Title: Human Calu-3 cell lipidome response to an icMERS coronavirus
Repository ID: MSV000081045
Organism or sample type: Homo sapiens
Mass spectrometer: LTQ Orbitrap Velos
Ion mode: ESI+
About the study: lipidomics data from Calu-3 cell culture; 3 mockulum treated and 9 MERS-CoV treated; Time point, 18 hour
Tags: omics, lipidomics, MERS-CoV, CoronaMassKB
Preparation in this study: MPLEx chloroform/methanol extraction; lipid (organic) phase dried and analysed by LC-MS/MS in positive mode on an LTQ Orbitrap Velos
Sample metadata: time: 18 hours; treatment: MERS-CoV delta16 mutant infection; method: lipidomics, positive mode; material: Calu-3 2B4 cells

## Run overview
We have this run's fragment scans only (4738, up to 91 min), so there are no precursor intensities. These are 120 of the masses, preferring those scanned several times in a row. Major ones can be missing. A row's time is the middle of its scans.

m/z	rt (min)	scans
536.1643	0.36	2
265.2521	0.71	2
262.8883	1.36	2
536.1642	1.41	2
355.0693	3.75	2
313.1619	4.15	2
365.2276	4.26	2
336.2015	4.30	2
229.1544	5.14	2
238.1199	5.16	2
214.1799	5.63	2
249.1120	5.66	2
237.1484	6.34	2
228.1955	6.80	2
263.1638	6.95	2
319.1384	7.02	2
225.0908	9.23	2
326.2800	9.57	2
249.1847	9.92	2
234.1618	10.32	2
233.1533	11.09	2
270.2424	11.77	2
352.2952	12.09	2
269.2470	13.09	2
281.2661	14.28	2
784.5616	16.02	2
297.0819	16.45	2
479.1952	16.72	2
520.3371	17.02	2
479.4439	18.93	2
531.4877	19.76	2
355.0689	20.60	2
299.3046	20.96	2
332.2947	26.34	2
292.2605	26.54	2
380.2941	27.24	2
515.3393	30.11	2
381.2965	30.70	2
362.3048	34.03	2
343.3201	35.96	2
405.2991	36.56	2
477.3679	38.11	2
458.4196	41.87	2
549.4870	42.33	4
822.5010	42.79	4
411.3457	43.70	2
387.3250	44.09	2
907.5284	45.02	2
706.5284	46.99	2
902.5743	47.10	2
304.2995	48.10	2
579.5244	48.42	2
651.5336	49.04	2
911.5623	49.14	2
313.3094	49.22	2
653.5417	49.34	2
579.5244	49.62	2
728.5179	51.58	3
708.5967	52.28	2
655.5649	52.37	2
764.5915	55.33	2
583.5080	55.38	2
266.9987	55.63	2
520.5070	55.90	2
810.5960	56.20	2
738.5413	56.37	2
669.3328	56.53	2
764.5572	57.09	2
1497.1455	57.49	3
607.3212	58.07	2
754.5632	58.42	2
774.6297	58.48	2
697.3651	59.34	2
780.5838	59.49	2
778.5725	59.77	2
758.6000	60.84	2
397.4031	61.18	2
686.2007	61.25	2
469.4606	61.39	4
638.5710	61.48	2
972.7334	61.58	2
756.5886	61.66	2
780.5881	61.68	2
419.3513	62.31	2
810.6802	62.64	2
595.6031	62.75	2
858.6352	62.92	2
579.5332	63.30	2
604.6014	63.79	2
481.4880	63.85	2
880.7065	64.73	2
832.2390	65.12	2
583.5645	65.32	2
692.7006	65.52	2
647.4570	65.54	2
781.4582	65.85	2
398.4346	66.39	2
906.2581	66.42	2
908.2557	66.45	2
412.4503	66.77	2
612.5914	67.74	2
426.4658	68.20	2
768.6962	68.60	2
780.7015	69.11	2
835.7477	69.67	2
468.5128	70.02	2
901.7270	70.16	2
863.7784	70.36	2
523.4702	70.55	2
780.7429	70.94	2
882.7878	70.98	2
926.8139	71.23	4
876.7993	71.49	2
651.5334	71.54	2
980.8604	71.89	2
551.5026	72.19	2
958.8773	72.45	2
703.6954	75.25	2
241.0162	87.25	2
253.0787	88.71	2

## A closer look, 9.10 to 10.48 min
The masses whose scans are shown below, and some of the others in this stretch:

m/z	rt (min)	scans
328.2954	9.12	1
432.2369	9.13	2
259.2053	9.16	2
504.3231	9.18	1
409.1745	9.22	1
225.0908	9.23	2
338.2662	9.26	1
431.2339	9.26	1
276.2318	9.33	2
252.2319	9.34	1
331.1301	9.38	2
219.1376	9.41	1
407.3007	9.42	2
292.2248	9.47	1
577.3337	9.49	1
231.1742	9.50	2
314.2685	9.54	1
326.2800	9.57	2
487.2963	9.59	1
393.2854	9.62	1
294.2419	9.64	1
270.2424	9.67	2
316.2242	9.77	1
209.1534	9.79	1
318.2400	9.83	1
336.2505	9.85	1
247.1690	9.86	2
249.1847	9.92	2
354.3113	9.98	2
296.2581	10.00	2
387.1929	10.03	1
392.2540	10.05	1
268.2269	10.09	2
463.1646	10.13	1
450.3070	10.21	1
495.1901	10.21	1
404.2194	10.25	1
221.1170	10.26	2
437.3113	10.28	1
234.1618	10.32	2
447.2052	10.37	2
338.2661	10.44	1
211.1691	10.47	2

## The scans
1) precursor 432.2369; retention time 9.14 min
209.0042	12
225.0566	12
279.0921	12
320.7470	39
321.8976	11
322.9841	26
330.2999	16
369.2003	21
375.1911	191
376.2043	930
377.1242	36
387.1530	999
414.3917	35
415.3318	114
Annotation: Tentative composition C24H34NO6+. This ion alone may not settle the call. Some main peaks are unassigned, so the spectrum may be mixed.

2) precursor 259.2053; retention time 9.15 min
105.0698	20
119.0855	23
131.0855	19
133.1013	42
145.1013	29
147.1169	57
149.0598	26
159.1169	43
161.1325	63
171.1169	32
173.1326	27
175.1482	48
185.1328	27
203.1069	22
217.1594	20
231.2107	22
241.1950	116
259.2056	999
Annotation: Composition C18H27O+; not identified further.
Fragment ions: 259.2056: C18H27O+ precursor; 241.1950: C18H25+ (H2O lost); 231.2107: C17H27+ (CO lost); 217.1594: C15H21O+ (C3H6 lost); 185.1328: C14H17+ (C4H10O lost); 175.1482: C13H19+ (C5H8O lost); 173.1326: C13H17+ (C5H10O lost); 171.1169: C13H15+ (C5H12O lost); 161.1325: C12H17+ (C6H10O lost); 159.1169: C12H15+; 147.1169: C11H15+; 145.1013: C11H13+; 133.1013: C10H13+; 131.0855: C10H11+; 119.0855: C9H11+; 105.0698: C8H9+

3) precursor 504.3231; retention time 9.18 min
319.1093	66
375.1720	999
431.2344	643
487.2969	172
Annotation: Tentative composition C29H47NO4P+.
Possible structures for C29H43O4P [M+NH4]+ (probability): CC(C)(C)c1cc2c(c(C(C)(C)C)c1)OP(=O)(O)Oc1c(cc(C(C)(C)C)cc1C(C)(C)C)C2, p=0.47; none of these, p=0.53
Fragment ions: 487.2969: C29H44O4P+ (NH3 lost); 431.2344: C25H36O4P+ (C4H11N lost); 375.1720: C21H28O4P+; 319.1093: C17H20O4P+

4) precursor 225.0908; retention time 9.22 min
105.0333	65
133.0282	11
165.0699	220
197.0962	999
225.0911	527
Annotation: Tentatively methyl 2-hydroxy-2,2-diphenylacetate, COC(=O)C(O)(c1ccccc1)c1ccccc1 (C15H14O3, [M+H-H2O]+).
Possible structures for C15H14O3 [M+H-H2O]+ (probability): methyl 2-hydroxy-2,2-diphenylacetate, COC(=O)C(O)(c1ccccc1)c1ccccc1, p=0.69; none of these, p=0.31
Fragment ions: 225.0911: C15H13O2+ precursor; 197.0962: C14H13O+ (CO lost); 165.0699: C13H9+ (C2H4O2 lost); 105.0333: C7H5O+

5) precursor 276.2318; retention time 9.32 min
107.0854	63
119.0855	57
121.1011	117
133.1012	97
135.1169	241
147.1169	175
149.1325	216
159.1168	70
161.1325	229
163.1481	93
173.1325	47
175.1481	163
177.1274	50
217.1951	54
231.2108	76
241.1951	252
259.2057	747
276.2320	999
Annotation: Composition C18H30NO+; not identified further.
Fragment ions: 276.2320: C18H30NO+ precursor; 259.2057: C18H27O+ (NH3 lost); 241.1951: C18H25+ (H2O + NH3 lost); 231.2108: C17H27+ (CH3NO lost); 217.1951: C16H25+ (C2H5NO lost); 177.1274: C12H17O+ (C6H13N lost); 175.1481: C13H19+; 173.1325: C13H17+; 163.1481: C12H19+; 161.1325: C12H17+; 159.1168: C12H15+; 149.1325: C11H17+; 147.1169: C11H15+; 135.1169: C10H15+; 133.1012: C10H13+; 121.1011: C9H13+; 119.0855: C9H11+; 107.0854: C8H11+

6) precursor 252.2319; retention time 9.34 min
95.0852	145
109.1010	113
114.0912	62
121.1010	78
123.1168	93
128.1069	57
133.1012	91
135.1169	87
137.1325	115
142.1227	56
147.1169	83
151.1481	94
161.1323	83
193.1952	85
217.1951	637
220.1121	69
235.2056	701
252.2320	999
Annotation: Composition C16H30NO+; not identified further. Class: Fatty Acyls.
Fragment ions: 252.2320: C16H30NO+ precursor; 235.2056: C16H27O+ (NH3 lost); 217.1951: C16H25+ (H2O + NH3 lost); 193.1952: C14H25+ (C2H5NO lost); 151.1481: C11H19+; 142.1227: C8H16NO+; 137.1325: C10H17+; 135.1169: C10H15+; 133.1012: C10H13+; 128.1069: C7H14NO+; 123.1168: C9H15+; 121.1010: C9H13+; 114.0912: C6H12NO+; 109.1010: C8H13+; 95.0852: C7H11+

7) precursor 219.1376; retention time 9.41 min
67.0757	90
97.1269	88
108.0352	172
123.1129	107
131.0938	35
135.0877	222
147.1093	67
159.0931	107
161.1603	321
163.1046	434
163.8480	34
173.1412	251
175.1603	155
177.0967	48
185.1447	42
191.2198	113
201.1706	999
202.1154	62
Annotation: Tentative composition C14H19O2+. This scan alone may not settle the call. Some main peaks are unassigned, so the spectrum may be mixed.

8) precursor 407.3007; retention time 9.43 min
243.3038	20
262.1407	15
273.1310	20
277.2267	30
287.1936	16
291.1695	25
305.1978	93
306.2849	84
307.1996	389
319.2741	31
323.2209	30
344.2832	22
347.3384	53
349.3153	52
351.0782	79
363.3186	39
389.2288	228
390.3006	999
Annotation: Tentative composition C22H39N4O3+. This scan alone may not settle the call.

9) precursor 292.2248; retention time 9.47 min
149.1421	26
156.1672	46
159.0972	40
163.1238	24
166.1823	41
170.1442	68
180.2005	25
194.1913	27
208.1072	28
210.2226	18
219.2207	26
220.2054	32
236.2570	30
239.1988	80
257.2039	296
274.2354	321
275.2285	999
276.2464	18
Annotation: Tentative composition C16H31NNaO2+. This ion alone may not settle the call. Some main peaks are unassigned, so the spectrum may be mixed.

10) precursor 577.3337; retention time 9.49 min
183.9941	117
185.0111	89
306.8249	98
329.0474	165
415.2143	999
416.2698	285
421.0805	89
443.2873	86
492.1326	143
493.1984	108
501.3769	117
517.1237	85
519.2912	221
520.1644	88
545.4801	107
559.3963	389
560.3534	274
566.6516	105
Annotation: Tentative composition C30H50NaO9+. This scan alone may not settle the call. Some main peaks are unassigned, so the spectrum may be mixed.

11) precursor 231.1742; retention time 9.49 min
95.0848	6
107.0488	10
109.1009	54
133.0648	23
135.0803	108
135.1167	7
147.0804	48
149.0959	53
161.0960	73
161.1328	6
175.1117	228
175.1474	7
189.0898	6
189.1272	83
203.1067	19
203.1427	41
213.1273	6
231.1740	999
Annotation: Composition C16H23O+; not identified further.
Fragment ions: 231.1740: C16H23O+ precursor; 203.1427: C14H19O+ (C2H4 lost); 189.1272: C13H17O+ (C3H6 lost); 175.1117: C12H15O+ (C4H8 lost); 161.0960: C11H13O+ (C5H10 lost); 149.0959: C10H13O+ (C6H10 lost); 147.0804: C10H11O+ (C6H12 lost); 135.0803: C9H11O+ (C7H12 lost); 133.0648: C9H9O+ (C7H14 lost); 109.1009: C8H13+; 107.0488: C7H7O+

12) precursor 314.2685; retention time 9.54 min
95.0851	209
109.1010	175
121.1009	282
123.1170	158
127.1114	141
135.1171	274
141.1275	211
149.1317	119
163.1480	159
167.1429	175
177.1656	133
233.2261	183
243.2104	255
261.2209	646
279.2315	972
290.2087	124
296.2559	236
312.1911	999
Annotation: Ion C18H36NO3+, likely [M+NH4]+ of C18H32O3; structure open.
Fragment ions: 279.2315: C18H31O2+ (H2O + NH3 lost); 261.2209: C18H29O+ (2 H2O + NH3 lost); 243.2104: C18H27+; 233.2261: C17H29+; 167.1429: C11H19O+; 163.1480: C12H19+; 149.1317: C11H17+; 141.1275: C9H17O+; 135.1171: C10H15+; 127.1114: C8H15O+; 123.1170: C9H15+; 121.1009: C9H13+; 109.1010: C8H13+; 95.0851: C7H11+

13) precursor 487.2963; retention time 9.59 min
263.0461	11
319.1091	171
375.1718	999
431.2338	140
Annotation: Tentatively CC(C)(C)c1cc2c(c(C(C)(C)C)c1)OP(=O)(O)Oc1c(cc(C(C)(C)C)cc1C(C)(C)C)C2 (C29H43O4P, [M+H]+). Class: Organic phosphoric acids and derivatives.
Possible structures for C29H43O4P [M+H]+ (probability): CC(C)(C)c1cc2c(c(C(C)(C)C)c1)OP(=O)(O)Oc1c(cc(C(C)(C)C)cc1C(C)(C)C)C2, p=0.54; CC(C)(C)c1ccc2c(C(C)(C)C)c1Cc1c(C(C)(C)C)ccc(c1C(C)(C)C)OP(=O)(O)O2, p=0.04; COP1(=O)Oc2c(cc(C(C)(C)C)cc2C(C)(C)C)-c2cc(C(C)(C)C)cc(C(C)(C)C)c2O1, p=0.04; CC(C)(C)c1cc2c(c(C(C)(C)C)c1)Cc1c(cc(C(C)(C)C)cc1C(C)(C)C)OP(=O)(O)O2, p=0.04; none of these, p=0.34
Fragment ions: 431.2338: C25H36O4P+ (C4H8 lost); 375.1718: C21H28O4P+; 319.1091: C17H20O4P+

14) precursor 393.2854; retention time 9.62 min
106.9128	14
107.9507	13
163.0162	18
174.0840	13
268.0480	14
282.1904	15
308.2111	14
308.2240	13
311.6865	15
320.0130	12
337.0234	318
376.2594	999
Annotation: Composition C21H37N4O3+; not identified further. This scan alone may not settle the call.
Fragment ions: 376.2594: C21H34N3O3+ (NH3 lost)

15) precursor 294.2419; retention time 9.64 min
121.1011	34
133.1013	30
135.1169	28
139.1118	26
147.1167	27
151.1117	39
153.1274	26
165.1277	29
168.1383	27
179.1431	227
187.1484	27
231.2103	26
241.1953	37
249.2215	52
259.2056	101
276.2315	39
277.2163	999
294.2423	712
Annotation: Composition C18H32NO2+; not identified further.
Fragment ions: 294.2423: C18H32NO2+ precursor; 277.2163: C18H29O2+ (NH3 lost); 259.2056: C18H27O+ (H2O + NH3 lost); 249.2215: C17H29O+ (CH3NO lost); 179.1431: C12H19O+

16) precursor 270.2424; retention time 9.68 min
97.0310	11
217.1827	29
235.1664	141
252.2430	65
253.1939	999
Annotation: Tentative composition C16H32NO2+. This scan alone may not settle the call. Some main peaks are unassigned, so the spectrum may be mixed.

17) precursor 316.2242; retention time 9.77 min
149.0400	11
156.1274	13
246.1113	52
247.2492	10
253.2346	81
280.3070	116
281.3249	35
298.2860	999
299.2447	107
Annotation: Composition C18H31NNaO2+; not identified further. This ion alone may not settle the call. Some main peaks are unassigned, so the spectrum may be mixed.

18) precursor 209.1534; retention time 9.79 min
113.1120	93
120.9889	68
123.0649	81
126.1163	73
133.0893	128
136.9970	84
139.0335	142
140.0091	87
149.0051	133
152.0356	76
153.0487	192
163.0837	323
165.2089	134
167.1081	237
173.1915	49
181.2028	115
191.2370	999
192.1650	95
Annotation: Composition C13H21O2+; not identified further. This scan alone may not settle the call. Some main peaks are unassigned, so the spectrum may be mixed.

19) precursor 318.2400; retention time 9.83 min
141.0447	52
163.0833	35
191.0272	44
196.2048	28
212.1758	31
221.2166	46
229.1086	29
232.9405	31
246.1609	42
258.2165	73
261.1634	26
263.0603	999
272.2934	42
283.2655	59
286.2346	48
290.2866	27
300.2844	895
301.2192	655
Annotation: Composition C18H33NNaO2+; not identified further. This ion alone may not settle the call. Some main peaks are unassigned, so the spectrum may be mixed.

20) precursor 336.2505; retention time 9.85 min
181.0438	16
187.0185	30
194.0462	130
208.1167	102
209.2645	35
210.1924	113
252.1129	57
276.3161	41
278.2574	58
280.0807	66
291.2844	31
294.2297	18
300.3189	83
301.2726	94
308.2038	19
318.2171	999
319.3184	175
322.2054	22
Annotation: Tentatively N-palmitoylglycine, CCCCCCCCCCCCCCCC(=O)NCC(=O)O or a related isomer (C18H35NO3, [M+Na]+).
Possible structures for C18H35NO3 [M+Na]+ (probability): N-palmitoylglycine, CCCCCCCCCCCCCCCC(=O)NCC(=O)O, p=0.33; none of these, p=0.67

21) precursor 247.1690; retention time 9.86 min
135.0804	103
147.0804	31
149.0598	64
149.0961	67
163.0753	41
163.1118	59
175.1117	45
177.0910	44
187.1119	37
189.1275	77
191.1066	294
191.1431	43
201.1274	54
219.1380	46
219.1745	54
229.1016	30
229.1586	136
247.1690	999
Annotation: Composition C16H23O2+; not identified further.
Fragment ions: 247.1690: C16H23O2+ precursor; 229.1586: C16H21O+ (H2O lost); 219.1745: C15H23O+ (CO lost); 219.1380: C14H19O2+ (C2H4 lost); 201.1274: C14H17O+ (C2H6O lost); 191.1431: C13H19O+ (C3H4O lost); 191.1066: C12H15O2+ (C4H8 lost); 189.1275: C13H17O+ (C3H6O lost); 187.1119: C13H15O+ (C3H8O lost); 177.0910: C11H13O2+ (C5H10 lost); 175.1117: C12H15O+ (C4H8O lost); 163.1118: C11H15O+ (C5H8O lost); 163.0753: C10H11O2+ (C6H12 lost); 149.0961: C10H13O+ (C6H10O lost); 149.0598: C9H9O2+ (C7H14 lost); 147.0804: C10H11O+; 135.0804: C9H11O+

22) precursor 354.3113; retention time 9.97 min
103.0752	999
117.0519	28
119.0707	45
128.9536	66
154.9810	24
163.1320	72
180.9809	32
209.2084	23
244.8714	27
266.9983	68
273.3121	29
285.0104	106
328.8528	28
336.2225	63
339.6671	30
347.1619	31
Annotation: Reads as siloxane background ion. This scan alone may not settle the call.

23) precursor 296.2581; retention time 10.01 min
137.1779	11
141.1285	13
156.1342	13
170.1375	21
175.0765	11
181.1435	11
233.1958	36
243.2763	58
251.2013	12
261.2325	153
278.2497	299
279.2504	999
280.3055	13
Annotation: Tentative composition C18H34NO2+. This ion alone may not settle the call. Some main peaks are unassigned, so the spectrum may be mixed.

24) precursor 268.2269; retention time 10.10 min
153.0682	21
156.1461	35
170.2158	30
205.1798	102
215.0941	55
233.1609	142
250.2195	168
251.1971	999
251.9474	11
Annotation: Composition C16H30NO2+; not identified further. This scan alone may not settle the call.

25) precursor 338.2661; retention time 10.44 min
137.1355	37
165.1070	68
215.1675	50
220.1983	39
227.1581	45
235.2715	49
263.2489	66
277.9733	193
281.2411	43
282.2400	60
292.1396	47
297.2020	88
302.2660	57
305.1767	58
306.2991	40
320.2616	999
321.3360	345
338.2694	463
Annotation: Tentative composition C18H37NNaO3+. This ion alone may not settle the call. Some main peaks are unassigned, so the spectrum may be mixed.

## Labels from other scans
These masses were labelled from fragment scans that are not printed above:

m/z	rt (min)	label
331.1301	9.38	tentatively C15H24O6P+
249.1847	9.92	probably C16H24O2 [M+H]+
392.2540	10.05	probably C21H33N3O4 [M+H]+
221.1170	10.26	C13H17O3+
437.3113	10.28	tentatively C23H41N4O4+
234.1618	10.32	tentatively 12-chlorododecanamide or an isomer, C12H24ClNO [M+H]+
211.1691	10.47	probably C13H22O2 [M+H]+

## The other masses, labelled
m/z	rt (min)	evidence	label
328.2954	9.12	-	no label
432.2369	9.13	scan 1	tentatively C24H34NO6+ (the spectrum may be mixed)
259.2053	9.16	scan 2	C18H27O+
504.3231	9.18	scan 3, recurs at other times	tentatively C29H47NO4P+ (perhaps background, or a peak's tail)
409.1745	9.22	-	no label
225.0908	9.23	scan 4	tentatively methyl 2-hydroxy-2,2-diphenylacetate, C15H14O3 [M+H-H2O]+
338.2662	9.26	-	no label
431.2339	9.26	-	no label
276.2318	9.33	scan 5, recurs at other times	C18H30NO+ (perhaps background, or a peak's tail)
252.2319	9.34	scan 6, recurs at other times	C16H30NO+ (perhaps background, or a peak's tail)
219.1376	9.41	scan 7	tentatively C14H19O2+ (the spectrum may be mixed)
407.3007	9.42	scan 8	tentatively C22H39N4O3+
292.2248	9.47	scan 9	tentatively C16H31NNaO2+ (the spectrum may be mixed)
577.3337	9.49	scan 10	tentatively C30H50NaO9+ (the spectrum may be mixed)
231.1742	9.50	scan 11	C16H23O+
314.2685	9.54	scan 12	probably C18H32O3 [M+NH4]+
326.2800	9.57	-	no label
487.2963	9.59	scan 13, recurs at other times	tentatively CC(C)(C)c1cc2c(c(C(C)(C)C)c1)OP(=O)(O)Oc1c(cc(C(C)(C)C)cc1C(C)(C)C)C2, C29H43O4P [M+H]+, usually a lab contaminant (perhaps background, or a peak's tail)
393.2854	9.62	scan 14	probably C21H37N4O3+
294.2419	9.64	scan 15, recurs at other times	C18H32NO2+ (perhaps background, or a peak's tail)
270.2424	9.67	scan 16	tentatively C16H32NO2+ (the spectrum may be mixed)
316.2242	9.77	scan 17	probably C18H31NNaO2+ (the spectrum may be mixed)
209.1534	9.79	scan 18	probably C13H21O2+ (the spectrum may be mixed)
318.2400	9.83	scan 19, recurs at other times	probably C18H33NNaO2+ (the spectrum may be mixed) (perhaps background, or a peak's tail)
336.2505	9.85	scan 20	tentatively N-palmitoylglycine or an isomer, C18H35NO3 [M+Na]+
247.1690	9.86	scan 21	C16H23O2+
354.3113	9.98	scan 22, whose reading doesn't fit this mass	no label
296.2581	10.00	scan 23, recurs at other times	tentatively C18H34NO2+ (the spectrum may be mixed) (perhaps background, or a peak's tail)
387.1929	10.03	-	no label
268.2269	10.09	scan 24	probably C16H30NO2+
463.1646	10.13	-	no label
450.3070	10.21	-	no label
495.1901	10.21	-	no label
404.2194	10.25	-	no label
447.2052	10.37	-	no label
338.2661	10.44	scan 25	tentatively C18H37NNaO3+ (the spectrum may be mixed)